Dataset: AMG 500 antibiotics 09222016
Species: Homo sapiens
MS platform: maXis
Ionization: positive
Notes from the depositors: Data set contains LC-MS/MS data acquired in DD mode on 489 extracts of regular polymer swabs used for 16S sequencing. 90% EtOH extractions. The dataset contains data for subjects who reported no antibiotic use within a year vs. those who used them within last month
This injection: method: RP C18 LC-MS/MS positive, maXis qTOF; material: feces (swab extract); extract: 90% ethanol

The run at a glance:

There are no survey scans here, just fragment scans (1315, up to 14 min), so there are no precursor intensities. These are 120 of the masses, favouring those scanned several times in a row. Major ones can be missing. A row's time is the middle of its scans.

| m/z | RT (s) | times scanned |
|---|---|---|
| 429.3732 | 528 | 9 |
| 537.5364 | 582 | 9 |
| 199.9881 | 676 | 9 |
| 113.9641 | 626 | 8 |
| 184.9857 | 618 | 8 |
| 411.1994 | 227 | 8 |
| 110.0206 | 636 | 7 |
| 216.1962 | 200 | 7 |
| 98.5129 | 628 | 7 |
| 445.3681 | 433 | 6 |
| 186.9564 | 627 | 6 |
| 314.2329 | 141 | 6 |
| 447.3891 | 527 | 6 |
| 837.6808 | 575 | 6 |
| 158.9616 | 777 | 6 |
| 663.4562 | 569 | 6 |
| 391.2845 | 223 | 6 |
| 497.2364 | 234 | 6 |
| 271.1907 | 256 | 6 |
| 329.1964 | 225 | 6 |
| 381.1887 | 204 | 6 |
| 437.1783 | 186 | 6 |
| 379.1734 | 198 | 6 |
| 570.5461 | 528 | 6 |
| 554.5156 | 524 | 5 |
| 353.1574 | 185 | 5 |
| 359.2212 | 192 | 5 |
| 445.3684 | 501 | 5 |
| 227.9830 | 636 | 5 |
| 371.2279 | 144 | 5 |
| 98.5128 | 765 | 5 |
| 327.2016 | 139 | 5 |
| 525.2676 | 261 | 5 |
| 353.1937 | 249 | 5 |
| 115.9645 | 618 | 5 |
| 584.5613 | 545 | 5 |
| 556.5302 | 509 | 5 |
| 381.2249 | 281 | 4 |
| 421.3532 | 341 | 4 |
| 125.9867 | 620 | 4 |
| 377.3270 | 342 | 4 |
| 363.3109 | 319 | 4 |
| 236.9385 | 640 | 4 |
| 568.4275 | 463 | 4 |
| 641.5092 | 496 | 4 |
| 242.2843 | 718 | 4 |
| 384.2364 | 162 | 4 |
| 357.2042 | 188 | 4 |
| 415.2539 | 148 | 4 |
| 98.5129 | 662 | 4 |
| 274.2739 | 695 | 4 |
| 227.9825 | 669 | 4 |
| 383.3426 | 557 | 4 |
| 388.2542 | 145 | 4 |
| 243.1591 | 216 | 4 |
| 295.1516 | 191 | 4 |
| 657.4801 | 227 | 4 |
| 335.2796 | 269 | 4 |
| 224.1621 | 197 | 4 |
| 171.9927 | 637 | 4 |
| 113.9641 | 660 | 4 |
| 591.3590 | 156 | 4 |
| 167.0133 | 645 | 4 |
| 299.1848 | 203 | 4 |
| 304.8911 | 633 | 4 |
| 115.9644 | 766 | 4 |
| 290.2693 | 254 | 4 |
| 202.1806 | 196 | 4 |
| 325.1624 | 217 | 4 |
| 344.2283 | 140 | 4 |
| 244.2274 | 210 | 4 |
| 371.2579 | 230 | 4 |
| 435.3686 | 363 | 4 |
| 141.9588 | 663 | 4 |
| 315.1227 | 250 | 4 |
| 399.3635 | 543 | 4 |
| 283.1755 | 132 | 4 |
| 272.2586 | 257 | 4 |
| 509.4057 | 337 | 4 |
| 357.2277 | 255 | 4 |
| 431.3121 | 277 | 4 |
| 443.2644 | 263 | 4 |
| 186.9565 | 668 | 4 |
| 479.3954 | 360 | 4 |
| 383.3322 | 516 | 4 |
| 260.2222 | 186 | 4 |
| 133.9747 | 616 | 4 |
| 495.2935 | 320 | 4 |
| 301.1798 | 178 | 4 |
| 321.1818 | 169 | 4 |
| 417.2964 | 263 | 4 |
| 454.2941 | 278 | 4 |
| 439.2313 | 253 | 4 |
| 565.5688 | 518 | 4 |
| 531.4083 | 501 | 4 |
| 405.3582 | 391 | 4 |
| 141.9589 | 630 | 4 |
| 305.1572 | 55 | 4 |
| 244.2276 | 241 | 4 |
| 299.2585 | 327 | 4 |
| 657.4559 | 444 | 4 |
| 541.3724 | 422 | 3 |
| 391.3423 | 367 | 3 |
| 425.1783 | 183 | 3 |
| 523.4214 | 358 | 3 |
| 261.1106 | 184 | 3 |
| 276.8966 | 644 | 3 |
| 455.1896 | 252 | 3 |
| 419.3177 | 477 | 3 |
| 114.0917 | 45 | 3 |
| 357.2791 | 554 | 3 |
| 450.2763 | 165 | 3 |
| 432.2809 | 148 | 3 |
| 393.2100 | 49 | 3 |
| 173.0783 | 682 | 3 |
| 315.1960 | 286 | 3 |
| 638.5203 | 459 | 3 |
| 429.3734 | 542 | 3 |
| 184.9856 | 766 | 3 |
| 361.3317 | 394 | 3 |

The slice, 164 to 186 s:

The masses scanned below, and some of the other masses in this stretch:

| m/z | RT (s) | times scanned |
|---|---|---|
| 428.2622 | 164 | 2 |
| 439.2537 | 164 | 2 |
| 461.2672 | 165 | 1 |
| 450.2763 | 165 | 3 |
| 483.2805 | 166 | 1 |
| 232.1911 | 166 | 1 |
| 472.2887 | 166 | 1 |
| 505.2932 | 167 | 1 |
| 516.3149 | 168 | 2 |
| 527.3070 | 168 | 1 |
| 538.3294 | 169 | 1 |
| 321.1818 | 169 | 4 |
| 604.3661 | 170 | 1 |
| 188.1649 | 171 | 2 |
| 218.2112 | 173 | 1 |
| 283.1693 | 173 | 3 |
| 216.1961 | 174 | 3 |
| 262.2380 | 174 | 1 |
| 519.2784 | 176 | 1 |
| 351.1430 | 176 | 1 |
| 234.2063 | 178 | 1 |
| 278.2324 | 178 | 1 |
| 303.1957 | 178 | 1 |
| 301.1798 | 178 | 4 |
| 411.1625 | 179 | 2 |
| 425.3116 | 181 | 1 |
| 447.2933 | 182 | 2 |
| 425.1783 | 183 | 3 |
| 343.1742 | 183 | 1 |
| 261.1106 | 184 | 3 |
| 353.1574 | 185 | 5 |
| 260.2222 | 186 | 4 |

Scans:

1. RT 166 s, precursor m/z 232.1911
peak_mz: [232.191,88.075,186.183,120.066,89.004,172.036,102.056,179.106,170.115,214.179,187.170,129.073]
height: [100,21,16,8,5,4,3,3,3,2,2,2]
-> Ion C12H26NO3+, likely [M+H]+ of C12H25NO3; structure open. This scan alone may not settle the call. Estimated probability 0.81.

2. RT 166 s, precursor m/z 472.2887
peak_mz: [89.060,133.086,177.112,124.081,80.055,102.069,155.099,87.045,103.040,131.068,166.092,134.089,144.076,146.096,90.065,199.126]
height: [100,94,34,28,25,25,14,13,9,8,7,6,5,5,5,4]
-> Fragments with one fitting formula: 144.076 C5H10N3O2+, 103.040 C4H7O3+, 89.060 C4H9O2+, 87.045 C4H7O2+. Possible markers: 89.060 (polyethylene glycol unit).

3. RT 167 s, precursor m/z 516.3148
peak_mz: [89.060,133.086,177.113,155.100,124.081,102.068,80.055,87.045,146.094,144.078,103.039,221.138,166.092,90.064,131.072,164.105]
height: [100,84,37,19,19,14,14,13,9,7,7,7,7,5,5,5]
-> Fragments with one fitting formula: 133.086 C6H13O3+, 103.039 C4H7O3+, 89.060 C4H9O2+, 87.045 C4H7O2+. Possible markers: 133.086 (polyethylene glycol unit), 89.060 (polyethylene glycol unit).

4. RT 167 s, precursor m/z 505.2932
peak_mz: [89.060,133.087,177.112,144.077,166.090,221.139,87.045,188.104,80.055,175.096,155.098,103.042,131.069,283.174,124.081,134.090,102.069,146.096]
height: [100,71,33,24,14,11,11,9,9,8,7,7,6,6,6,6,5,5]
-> Fragments with one fitting formula: 133.087 C6H13O3+, 89.060 C4H9O2+, 87.045 C4H7O2+. Possible markers: 133.087 (polyethylene glycol unit), 89.060 (polyethylene glycol unit).

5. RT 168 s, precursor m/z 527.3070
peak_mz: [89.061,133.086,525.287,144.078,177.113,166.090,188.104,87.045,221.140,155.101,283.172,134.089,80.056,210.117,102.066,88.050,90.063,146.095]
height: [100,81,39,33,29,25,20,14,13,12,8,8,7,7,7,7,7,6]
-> Fragments with one fitting formula: 102.066 C3H8N3O+, 89.061 C4H9O2+, 87.045 C4H7O2+. Possible markers: 89.061 (polyethylene glycol unit).

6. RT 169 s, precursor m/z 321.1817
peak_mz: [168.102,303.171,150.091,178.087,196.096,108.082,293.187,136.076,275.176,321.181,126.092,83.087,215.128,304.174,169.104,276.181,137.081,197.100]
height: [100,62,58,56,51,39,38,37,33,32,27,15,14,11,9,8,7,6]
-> Ion C17H25N2O4+, likely [M+H]+ of C17H24N2O4; structure open. Estimated probability 0.91.

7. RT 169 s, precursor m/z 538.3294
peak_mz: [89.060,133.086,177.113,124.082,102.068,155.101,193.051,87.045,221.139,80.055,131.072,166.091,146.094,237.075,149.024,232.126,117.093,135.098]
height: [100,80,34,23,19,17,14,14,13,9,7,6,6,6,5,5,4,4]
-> Fragments with one fitting formula: 89.060 C4H9O2+, 87.045 C4H7O2+. Possible markers: 89.060 (polyethylene glycol unit).

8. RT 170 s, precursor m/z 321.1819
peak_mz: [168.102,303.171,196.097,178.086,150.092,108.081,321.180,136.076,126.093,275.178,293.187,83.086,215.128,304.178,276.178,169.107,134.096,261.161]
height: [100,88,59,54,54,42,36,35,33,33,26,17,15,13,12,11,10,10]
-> Ion C17H25N2O4+, likely [M+H]+ of C17H24N2O4; structure open. Estimated probability 0.91.

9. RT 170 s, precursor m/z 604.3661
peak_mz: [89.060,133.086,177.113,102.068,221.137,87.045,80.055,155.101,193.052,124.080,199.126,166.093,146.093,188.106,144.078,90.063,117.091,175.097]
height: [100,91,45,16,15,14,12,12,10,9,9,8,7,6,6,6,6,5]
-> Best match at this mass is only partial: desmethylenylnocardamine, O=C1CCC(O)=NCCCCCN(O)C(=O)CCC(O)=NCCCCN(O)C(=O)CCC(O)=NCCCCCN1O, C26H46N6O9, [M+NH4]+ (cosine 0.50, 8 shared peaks). Fragments with one fitting formula: 89.060 C4H9O2+, 87.045 C4H7O2+. Possible markers: 89.060 (polyethylene glycol unit).

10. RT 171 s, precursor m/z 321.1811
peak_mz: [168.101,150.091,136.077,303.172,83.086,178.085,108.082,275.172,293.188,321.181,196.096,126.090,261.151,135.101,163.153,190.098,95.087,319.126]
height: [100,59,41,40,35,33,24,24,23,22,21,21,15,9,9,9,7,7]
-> Ion C17H25N2O4+, likely [M+H]+ of C17H24N2O4; structure open. This scan alone may not settle the call. Estimated probability 0.90.

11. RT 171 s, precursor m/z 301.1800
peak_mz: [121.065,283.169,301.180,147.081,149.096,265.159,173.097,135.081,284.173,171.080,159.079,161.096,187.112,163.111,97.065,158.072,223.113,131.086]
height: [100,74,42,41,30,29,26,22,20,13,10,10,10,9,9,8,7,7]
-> Ion C19H25O3+, likely [M+H]+ of C19H24O3; structure open. Estimated probability 0.99. Class: Steroids and steroid derivatives.
Possible structures for C19H24O3 [M+H]+ (probability):
15% CC12C=CC(=O)C=C1CCC1C2C(O)CC2(C)C(=O)CCC12
4% CC12C=CC(=O)CC1=CC(O)C1C2CCC2(C)C(=O)CCC12
3% CC12C=CC(=O)C=C1CCC1C2CC(O)C2(C)C(=O)CCC12
3% 14-Hydroxyandrosta-1,4-diene-3,17-dione, CC12C=CC(=O)C=C1CCC1C2CCC2(C)C(=O)CCC12O
75% none of these

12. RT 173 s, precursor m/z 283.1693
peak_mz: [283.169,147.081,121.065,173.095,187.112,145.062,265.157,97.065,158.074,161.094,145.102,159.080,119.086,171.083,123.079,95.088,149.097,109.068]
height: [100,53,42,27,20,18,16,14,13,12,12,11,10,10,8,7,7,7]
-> Ion formula C19H23O2+; adduct and structure open. Estimated probability 1.00. Class: Steroids and steroid derivatives.
Possible structures (probability):
35% CC12C=CC(=O)C=C1CCC1C2=CCC2(C)C(=O)CCC12 as [M+H]+
8% CC12C=CC(=O)C=C1CCC1C2C(O)CC2(C)C(=O)CCC12 as [M+H-H2O]+
57% none of these

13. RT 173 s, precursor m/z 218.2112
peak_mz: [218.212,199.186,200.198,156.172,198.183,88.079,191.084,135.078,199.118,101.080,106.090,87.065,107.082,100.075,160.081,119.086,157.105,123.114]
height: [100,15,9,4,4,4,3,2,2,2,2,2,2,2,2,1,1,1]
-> Ion formula probably C12H28NO2+.

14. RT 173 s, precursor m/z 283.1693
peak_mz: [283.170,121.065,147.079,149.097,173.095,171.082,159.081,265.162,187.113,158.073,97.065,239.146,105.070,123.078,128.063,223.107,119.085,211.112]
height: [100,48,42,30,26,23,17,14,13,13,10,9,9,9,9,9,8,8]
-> Fragment formulas: 187.113 C13H15O+, 159.081 C11H11O+, 149.097 C10H13O+, 121.065 C8H9O+. Ion formula C19H23O2+; adduct and structure open. Estimated probability 1.00. Class: Steroids and steroid derivatives.

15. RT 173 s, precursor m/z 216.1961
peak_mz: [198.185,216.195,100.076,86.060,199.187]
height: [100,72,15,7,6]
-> Ion C12H26NO2+, likely [M+H]+ of C12H25NO2; structure open. This scan alone may not settle the call. Estimated probability 0.74.

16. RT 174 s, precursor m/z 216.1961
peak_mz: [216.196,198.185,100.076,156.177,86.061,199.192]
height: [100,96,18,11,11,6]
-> Ion C12H26NO2+, likely [M+H]+ of C12H25NO2; structure open. Estimated probability 0.97.

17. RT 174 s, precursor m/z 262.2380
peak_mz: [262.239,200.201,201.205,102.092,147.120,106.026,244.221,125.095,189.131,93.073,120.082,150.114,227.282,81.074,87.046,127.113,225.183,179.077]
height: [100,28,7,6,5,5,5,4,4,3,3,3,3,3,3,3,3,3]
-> Fragment formulas: 200.201 C12H26NO+, 127.113 C8H15O+, 102.092 C5H12NO+. Ion C14H32NO3+, likely [M+H]+ of C14H31NO3; structure open.

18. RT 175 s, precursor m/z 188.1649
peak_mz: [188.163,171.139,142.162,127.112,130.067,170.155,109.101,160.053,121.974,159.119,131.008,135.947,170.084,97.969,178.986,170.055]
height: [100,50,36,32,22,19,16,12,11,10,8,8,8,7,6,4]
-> Neutral losses: NH3 to 171.139, H2O to 170.155. Fragments with one fitting formula: 171.139 C10H19O2+, 170.155 C10H20NO+.

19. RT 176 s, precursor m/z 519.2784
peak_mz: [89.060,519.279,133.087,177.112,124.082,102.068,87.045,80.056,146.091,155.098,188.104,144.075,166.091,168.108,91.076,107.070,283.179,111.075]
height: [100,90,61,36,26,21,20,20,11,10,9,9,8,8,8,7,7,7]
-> Ion C23H44NaO11+, likely [M+Na]+ of C23H44O11; structure open. Another ion of the same compound would help confirm this. Estimated probability 0.79.

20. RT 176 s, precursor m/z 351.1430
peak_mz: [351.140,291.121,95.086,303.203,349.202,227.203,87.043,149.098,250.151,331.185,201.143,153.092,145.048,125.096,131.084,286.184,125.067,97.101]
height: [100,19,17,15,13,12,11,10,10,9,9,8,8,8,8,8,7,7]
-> Ion formula probably C16H24NaO7+. This scan alone may not settle the call.

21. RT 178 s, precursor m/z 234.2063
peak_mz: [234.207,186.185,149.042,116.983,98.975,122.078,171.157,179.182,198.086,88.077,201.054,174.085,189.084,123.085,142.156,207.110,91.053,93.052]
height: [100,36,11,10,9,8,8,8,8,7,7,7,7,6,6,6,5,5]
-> Ion formula C12H28NO3+; adduct and structure open. This scan alone may not settle the call.

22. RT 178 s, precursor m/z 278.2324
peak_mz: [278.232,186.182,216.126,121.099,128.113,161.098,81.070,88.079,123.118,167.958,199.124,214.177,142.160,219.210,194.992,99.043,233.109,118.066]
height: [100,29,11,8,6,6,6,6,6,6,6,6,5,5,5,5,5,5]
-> Ion formula C14H32NO4+; adduct and structure open. This scan alone may not settle the call.

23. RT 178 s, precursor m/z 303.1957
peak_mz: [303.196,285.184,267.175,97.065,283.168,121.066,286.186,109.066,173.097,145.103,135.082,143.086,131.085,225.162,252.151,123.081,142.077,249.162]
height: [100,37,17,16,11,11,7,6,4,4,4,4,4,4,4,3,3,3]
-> Assigned ions: 285.184 C19H25O2+, 267.175 C19H23O+. Ion C19H27O3+, likely [M+H]+ of C19H26O3; structure open. Estimated probability 0.95.
Possible structures for C19H26O3 [M+H]+ (probability):
31% 4-Androsten-11beta-ol-3,17-dione, CC12CC(O)C3C(CCC4=CC(=O)CCC43C)C1CCC2=O
15% 9alpha-hydroxy-androst-4-ene-3,17-dione, CC12CCC3(O)C(CCC4=CC(=O)CCC43C)C1CCC2=O
13% 12beta-hydroxyandrost-4-ene-3,17-dione, CC12CCC(=O)C=C1CCC1C2CC(O)C2(C)C(=O)CCC12
10% CC12CCC3C4(C)CCC(=O)C=C4CCC3(O)C1CCC2=O
31% none of these

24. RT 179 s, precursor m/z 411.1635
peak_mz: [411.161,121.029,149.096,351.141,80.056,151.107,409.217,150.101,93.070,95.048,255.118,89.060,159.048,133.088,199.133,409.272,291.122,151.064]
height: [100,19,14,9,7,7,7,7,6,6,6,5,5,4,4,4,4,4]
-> Ion formula probably C18H28NaO9+. This scan alone may not settle the call.

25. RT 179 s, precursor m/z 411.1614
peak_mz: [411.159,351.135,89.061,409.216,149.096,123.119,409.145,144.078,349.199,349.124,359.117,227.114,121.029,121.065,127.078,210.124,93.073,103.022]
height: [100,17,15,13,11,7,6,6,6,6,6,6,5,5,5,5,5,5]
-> Not annotated.

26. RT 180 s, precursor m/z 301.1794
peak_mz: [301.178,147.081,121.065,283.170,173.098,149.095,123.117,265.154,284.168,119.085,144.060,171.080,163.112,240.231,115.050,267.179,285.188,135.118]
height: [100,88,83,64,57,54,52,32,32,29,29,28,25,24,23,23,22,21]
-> Neutral losses: H2O to 283.170. Fragments with one fitting formula: 135.118 C10H15+, 123.117 C9H15+, 119.085 C9H11+.

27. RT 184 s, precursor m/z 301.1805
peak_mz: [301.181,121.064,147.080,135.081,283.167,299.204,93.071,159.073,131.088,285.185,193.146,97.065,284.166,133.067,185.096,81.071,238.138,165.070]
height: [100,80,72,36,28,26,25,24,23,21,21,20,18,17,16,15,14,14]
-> Ion formula C19H25O3+; adduct and structure open. This scan alone may not settle the call.

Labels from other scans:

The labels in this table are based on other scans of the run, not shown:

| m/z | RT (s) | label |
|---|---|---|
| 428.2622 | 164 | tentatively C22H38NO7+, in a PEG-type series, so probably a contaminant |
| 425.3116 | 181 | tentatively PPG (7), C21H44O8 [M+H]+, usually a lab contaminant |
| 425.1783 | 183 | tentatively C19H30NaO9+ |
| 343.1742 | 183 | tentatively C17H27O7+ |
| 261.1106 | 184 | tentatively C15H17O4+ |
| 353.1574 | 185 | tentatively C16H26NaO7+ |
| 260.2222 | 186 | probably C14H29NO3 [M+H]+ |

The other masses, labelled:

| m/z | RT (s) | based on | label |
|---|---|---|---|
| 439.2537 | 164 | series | probably a PEG-type polymer or detergent, one of a series 44.026 Da apart in neutral mass |
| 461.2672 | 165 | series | probably a PEG-type polymer or detergent, one of a series 44.026 Da apart in neutral mass |
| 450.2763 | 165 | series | probably a PEG-type polymer or detergent, one of a series 44.026 Da apart in neutral mass |
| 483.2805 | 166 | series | probably a PEG-type polymer or detergent, one of a series 44.026 Da apart in neutral mass |
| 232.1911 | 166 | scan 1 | probably C12H25NO3 [M+H]+ |
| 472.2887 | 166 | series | probably a PEG-type polymer or detergent, one of a series 44.026 Da apart in neutral mass |
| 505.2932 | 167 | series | probably a PEG-type polymer or detergent, one of a series 44.026 Da apart in neutral mass |
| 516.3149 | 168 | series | probably a PEG-type polymer or detergent, one of a series 44.026 Da apart in neutral mass |
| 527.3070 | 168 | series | probably a PEG-type polymer or detergent, one of a series 44.026 Da apart in neutral mass |
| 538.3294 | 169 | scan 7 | unlabelled |
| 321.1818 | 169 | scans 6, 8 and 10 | probably C17H24N2O4 [M+H]+ |
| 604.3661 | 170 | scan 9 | unlabelled |
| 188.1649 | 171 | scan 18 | unlabelled |
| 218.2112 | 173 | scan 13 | tentatively C12H28NO2+ |
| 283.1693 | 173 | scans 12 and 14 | C19H23O2+ |
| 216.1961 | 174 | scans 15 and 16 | probably C12H25NO2 [M+H]+ |
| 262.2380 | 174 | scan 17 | probably C14H31NO3 [M+H]+ |
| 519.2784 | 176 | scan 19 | probably C23H44O11 [M+Na]+ |
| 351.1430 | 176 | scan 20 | tentatively C16H24NaO7+ |
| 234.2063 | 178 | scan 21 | probably C12H28NO3+ |
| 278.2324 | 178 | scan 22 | probably C14H32NO4+ |
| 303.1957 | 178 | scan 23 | probably C19H26O3 [M+H]+ |
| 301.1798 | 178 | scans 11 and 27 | probably C19H24O3 [M+H]+ |
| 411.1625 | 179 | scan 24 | tentatively C18H28NaO9+ |
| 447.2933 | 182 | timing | probably [M+Na]+ of the molecule that gives 425.3116 (tentatively PPG (7)), usually a lab contaminant |

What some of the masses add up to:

- At 181 s, 2 masses probably come from one molecule, tentatively PPG (7) (C21H44O8), usually a lab contaminant: 425.3116 [M+H]+ and 447.2933 [M+Na]+.